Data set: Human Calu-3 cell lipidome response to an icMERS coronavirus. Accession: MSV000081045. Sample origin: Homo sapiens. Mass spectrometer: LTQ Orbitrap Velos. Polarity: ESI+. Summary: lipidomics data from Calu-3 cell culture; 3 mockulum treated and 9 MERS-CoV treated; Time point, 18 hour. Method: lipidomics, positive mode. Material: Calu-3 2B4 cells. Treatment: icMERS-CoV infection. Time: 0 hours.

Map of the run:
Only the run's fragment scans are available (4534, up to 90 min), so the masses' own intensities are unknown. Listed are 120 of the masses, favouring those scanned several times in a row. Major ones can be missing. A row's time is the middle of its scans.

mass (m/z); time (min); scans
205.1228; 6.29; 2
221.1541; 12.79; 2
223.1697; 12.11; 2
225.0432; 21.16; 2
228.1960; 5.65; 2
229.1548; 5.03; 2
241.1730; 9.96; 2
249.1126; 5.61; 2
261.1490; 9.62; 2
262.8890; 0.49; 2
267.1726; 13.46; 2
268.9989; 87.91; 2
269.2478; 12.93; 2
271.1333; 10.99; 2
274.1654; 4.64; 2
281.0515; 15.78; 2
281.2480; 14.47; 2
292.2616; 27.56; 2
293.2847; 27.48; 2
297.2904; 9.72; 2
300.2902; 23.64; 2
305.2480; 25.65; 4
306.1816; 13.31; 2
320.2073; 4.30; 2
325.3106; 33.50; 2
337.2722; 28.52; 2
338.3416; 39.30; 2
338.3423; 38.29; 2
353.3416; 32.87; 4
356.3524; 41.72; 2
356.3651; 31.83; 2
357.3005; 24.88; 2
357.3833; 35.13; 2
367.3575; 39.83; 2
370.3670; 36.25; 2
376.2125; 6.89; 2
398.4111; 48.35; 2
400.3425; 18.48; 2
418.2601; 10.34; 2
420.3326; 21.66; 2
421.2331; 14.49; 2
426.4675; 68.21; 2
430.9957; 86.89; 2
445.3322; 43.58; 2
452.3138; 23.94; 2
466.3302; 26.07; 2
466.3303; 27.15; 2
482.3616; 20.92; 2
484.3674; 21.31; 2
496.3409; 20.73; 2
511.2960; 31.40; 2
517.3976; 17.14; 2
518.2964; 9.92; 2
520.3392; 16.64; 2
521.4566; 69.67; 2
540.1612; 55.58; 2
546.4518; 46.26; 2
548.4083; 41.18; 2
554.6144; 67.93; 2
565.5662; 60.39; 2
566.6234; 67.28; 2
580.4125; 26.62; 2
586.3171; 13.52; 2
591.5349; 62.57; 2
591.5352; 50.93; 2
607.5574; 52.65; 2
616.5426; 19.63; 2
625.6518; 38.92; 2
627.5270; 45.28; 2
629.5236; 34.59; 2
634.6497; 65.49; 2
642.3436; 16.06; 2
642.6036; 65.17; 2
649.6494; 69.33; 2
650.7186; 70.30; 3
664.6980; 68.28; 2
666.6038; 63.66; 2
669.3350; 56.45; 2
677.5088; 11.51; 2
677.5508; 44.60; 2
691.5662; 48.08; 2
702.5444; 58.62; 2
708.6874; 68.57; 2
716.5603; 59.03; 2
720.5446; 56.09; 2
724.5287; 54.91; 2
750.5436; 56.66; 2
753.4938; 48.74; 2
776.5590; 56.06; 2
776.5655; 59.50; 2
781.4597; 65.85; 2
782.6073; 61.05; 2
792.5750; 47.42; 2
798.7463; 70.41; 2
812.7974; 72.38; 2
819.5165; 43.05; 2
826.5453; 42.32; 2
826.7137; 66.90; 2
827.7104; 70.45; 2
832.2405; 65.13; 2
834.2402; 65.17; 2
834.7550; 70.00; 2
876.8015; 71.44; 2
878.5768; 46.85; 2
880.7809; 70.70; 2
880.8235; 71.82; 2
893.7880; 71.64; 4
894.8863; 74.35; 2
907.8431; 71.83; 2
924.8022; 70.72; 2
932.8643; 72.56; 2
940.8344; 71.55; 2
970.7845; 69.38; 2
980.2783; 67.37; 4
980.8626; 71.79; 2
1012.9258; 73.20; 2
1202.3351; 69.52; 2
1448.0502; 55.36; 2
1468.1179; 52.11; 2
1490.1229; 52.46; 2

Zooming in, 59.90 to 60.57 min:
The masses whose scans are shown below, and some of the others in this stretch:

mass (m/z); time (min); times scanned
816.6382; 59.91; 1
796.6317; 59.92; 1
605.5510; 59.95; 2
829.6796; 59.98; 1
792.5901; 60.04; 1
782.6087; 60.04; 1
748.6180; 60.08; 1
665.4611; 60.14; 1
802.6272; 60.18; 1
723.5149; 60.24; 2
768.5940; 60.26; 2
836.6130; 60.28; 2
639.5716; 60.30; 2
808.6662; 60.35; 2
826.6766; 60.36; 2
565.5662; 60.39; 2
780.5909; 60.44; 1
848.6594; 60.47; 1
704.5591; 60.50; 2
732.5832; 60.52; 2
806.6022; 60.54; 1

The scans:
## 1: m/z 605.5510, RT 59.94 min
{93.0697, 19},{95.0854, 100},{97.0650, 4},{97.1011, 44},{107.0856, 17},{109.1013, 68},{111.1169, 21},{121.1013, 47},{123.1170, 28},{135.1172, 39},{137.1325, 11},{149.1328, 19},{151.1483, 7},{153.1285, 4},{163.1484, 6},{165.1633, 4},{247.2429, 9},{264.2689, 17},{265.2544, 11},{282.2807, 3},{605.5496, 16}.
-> Ion C39H73O4+, likely [M+H-H2O]+ of C39H74O5; structure open. Estimated probability 0.94. Class: Glycerolipids.
Peak formulas, by exact mass: 605.5496: precursor | 247.2429: C18H31+ | 165.1633: C12H21+ | 163.1484: C12H19+ | 151.1483: C11H19+ | 149.1328: C11H17+ | 137.1325: C10H17+ | 135.1172: C10H15+ | 123.1170: C9H15+ | 121.1013: C9H13+ | 111.1169: C8H15+ | 109.1013: C8H13+ | 107.0856: C8H11+ | 97.1011: C7H13+ | 95.0854: C7H11+ | 93.0697: C7H9+

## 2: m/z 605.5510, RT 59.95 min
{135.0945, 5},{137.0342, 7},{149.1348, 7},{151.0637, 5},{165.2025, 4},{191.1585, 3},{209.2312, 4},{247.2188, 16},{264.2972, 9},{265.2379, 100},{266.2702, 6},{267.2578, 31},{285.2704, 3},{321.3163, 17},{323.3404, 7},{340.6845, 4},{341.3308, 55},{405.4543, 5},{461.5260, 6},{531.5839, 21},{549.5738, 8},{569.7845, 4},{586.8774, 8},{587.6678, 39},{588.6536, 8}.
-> Ion formula probably C39H73O4+.

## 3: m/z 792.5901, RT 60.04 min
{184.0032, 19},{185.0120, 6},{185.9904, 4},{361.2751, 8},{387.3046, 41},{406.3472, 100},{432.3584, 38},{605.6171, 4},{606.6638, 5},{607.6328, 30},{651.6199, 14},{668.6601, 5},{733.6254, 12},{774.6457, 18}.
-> Ion formula probably C46H83NO7P+. Estimated probability 0.52.
Peak formulas, by exact mass: 406.3472: C29H44N+ | 361.2751: C23H37O3+

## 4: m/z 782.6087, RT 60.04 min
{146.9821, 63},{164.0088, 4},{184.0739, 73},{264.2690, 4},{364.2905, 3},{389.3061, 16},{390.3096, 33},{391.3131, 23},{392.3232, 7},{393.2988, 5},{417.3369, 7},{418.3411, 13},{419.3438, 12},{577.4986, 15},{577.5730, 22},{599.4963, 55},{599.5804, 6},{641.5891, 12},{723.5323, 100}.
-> Ion formula probably C45H85NO7P+. A better scan would help confirm this. Estimated probability 0.70.
Peak formulas, by exact mass: 723.5323: C42H76O7P+ | 641.5891: C43H77O3+ | 577.5730: C42H73+ | 577.4986: C33H70O5P+ | 417.3369: C27H45O3+ | 389.3061: C25H41O3+ | 184.0739: C5H15NO4P+

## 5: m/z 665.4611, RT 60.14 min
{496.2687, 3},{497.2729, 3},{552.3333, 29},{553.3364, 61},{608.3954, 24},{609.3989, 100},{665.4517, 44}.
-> Precursor loses C4H8 to 609.3989. Formula candidates: C38H65O9+, score 0.13. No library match.

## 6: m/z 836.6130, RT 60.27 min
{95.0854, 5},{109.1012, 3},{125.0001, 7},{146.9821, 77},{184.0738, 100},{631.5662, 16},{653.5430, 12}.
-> Low-mass fragments fit 95.0854 C7H11+. No formula scored well. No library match. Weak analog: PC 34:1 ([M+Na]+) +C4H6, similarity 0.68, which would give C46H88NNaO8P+.

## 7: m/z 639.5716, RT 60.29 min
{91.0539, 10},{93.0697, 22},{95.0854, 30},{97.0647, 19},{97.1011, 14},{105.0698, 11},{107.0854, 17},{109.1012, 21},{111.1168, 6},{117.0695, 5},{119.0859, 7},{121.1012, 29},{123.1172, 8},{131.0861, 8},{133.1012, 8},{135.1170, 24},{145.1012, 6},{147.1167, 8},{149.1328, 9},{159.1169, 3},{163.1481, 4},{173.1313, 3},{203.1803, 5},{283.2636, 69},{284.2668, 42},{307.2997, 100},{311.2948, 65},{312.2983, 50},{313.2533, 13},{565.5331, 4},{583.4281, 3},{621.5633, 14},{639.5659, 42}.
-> Ion formula probably C43H75O3+.
Peak formulas, by exact mass: 639.5659: precursor | 621.5633: C43H73O2+ | 313.2533: C22H33O+ | 311.2948: C20H39O2+ | 307.2997: C21H39O+ | 283.2636: C18H35O2+ | 203.1803: C15H23+ | 163.1481: C12H19+ | 149.1328: C11H17+ | 147.1167: C11H15+ | 145.1012: C11H13+ | 135.1170: C10H15+ | 133.1012: C10H13+ | 131.0861: C10H11+ | 123.1172: C9H15+ | 121.1012: C9H13+ | 119.0859: C9H11+ | 117.0695: C9H9+ | 111.1168: C8H15+ | 109.1012: C8H13+ | 107.0854: C8H11+ | 105.0698: C8H9+ | 97.1011: C7H13+ | 97.0647: C6H9O+ | 95.0854: C7H11+ | 93.0697: C7H9+ | 91.0539: C7H7+

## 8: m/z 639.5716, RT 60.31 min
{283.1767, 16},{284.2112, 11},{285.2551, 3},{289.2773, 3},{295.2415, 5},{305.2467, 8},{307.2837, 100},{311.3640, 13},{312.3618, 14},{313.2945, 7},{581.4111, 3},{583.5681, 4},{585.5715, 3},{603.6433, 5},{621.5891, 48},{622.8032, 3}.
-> Ion formula probably C43H75O3+. A better scan would help confirm this. Much of the strong signal is not assigned to this ion.

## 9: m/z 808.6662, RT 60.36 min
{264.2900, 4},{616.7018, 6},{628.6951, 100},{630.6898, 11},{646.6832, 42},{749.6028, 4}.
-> The ion is C48H90NO8+. A better scan would help confirm this. Much of the strong signal is not assigned to this ion.

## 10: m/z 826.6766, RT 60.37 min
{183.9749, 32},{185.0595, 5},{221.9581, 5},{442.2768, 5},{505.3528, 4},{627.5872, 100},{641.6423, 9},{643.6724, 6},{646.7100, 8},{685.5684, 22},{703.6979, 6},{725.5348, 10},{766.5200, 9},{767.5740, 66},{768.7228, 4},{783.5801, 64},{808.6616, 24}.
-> Ion formula probably C48H92NO9+.

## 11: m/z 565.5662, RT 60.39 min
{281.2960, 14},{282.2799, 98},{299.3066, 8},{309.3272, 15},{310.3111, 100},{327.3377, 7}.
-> [M+H]+ of C36H72N2O2; probably N-[2-(hexadecanoylamino)ethyl]octadecanamide, CCCCCCCCCCCCCCCCCC(=O)NCCNC(=O)CCCCCCCCCCCCCCC or a near isomer. Estimated probability 0.73. Class: Fatty Acyls.
Peak formulas, by exact mass: 327.3377: C20H43N2O+ | 310.3111: C20H40NO+ | 309.3272: C20H41N2+ | 299.3066: C18H39N2O+ | 282.2799: C18H36NO+ | 281.2960: C18H37N2+

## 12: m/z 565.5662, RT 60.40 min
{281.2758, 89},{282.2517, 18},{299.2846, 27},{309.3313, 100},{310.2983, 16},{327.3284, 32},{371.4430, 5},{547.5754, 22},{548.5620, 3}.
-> The ion is C36H73N2O2+. A better scan would help confirm this. Much of the strong signal is not assigned to this ion.

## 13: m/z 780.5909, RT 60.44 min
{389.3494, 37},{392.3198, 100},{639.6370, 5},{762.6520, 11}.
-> Tentatively the lipid PE O-40:5 (C45H82NO7P, [M+H]+). Estimated probability 0.56.

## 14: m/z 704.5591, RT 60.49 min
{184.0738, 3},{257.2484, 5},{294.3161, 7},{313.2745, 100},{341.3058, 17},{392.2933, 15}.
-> [M+H]+ of PE O-34:1, C39H78NO7P; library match, given at the level the spectrum supports. Compound class: ether phosphatidylethanolamine.
Peak formulas, by exact mass: 392.2933: C20H43NO4P+ | 341.3058: C21H41O3+ | 313.2745: C19H37O3+ | 294.3161: C20H40N+ | 257.2484: C16H33O2+ | 184.0738: C5H15NO4P+

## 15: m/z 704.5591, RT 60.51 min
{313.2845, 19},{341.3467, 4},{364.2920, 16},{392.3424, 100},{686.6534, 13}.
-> The ion is C39H79NO7P+. Estimated probability 0.97. Class: Glycerophospholipids. A better scan would help confirm this.

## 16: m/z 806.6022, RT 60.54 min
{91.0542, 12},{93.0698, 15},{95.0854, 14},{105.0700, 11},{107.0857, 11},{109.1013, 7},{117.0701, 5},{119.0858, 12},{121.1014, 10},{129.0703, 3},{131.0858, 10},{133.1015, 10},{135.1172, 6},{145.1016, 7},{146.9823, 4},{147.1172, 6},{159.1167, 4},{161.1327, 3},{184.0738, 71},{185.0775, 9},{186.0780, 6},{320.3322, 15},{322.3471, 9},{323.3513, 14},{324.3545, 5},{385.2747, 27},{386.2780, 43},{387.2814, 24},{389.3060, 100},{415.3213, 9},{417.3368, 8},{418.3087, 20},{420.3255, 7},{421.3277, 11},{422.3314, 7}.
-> Ion formula probably C47H85NO7P+. Estimated probability 0.80.
Peak formulas, by exact mass: 418.3087: C22H45NO4P+ | 417.3368: C27H45O3+ | 415.3213: C27H43O3+ | 389.3060: C25H41O3+ | 385.2747: C25H37O3+ | 322.3471: C22H44N+ | 320.3322: C22H42N+ | 184.0738: C5H15NO4P+ | 159.1167: C12H15+ | 147.1172: C11H15+ | 145.1016: C11H13+ | 135.1172: C10H15+ | 133.1015: C10H13+ | 131.0858: C10H11+ | 121.1014: C9H13+ | 119.0858: C9H11+ | 117.0701: C9H9+ | 109.1013: C8H13+ | 107.0857: C8H11+ | 105.0700: C8H9+ | 95.0854: C7H11+ | 93.0698: C7H9+ | 91.0542: C7H7+

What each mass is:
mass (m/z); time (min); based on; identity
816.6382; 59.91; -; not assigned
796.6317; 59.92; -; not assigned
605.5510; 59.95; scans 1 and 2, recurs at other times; probably C39H74O5 [M+H-H2O]+ (perhaps background, or a peak's tail)
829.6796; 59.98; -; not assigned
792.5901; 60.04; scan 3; tentatively C46H83NO7P+
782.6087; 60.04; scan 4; tentatively C45H85NO7P+
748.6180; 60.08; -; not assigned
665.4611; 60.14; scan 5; not assigned
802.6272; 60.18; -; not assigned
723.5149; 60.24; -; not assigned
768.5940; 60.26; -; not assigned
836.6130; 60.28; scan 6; not assigned
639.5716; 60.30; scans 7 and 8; tentatively C43H75O3+
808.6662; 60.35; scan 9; probably C48H90NO8+ (the spectrum may be mixed)
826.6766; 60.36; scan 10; tentatively C48H92NO9+
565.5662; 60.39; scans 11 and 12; likely N-[2-(hexadecanoylamino)ethyl]octadecanamide or an isomer, C36H72N2O2 [M+H]+, usually a lab contaminant
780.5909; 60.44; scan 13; tentatively PE O-40:5, C45H82NO7P [M+H]+
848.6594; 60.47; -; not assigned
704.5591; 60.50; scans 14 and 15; putatively PE O-34:1, C39H78NO7P [M+H]+
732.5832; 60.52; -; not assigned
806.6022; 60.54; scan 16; tentatively C47H85NO7P+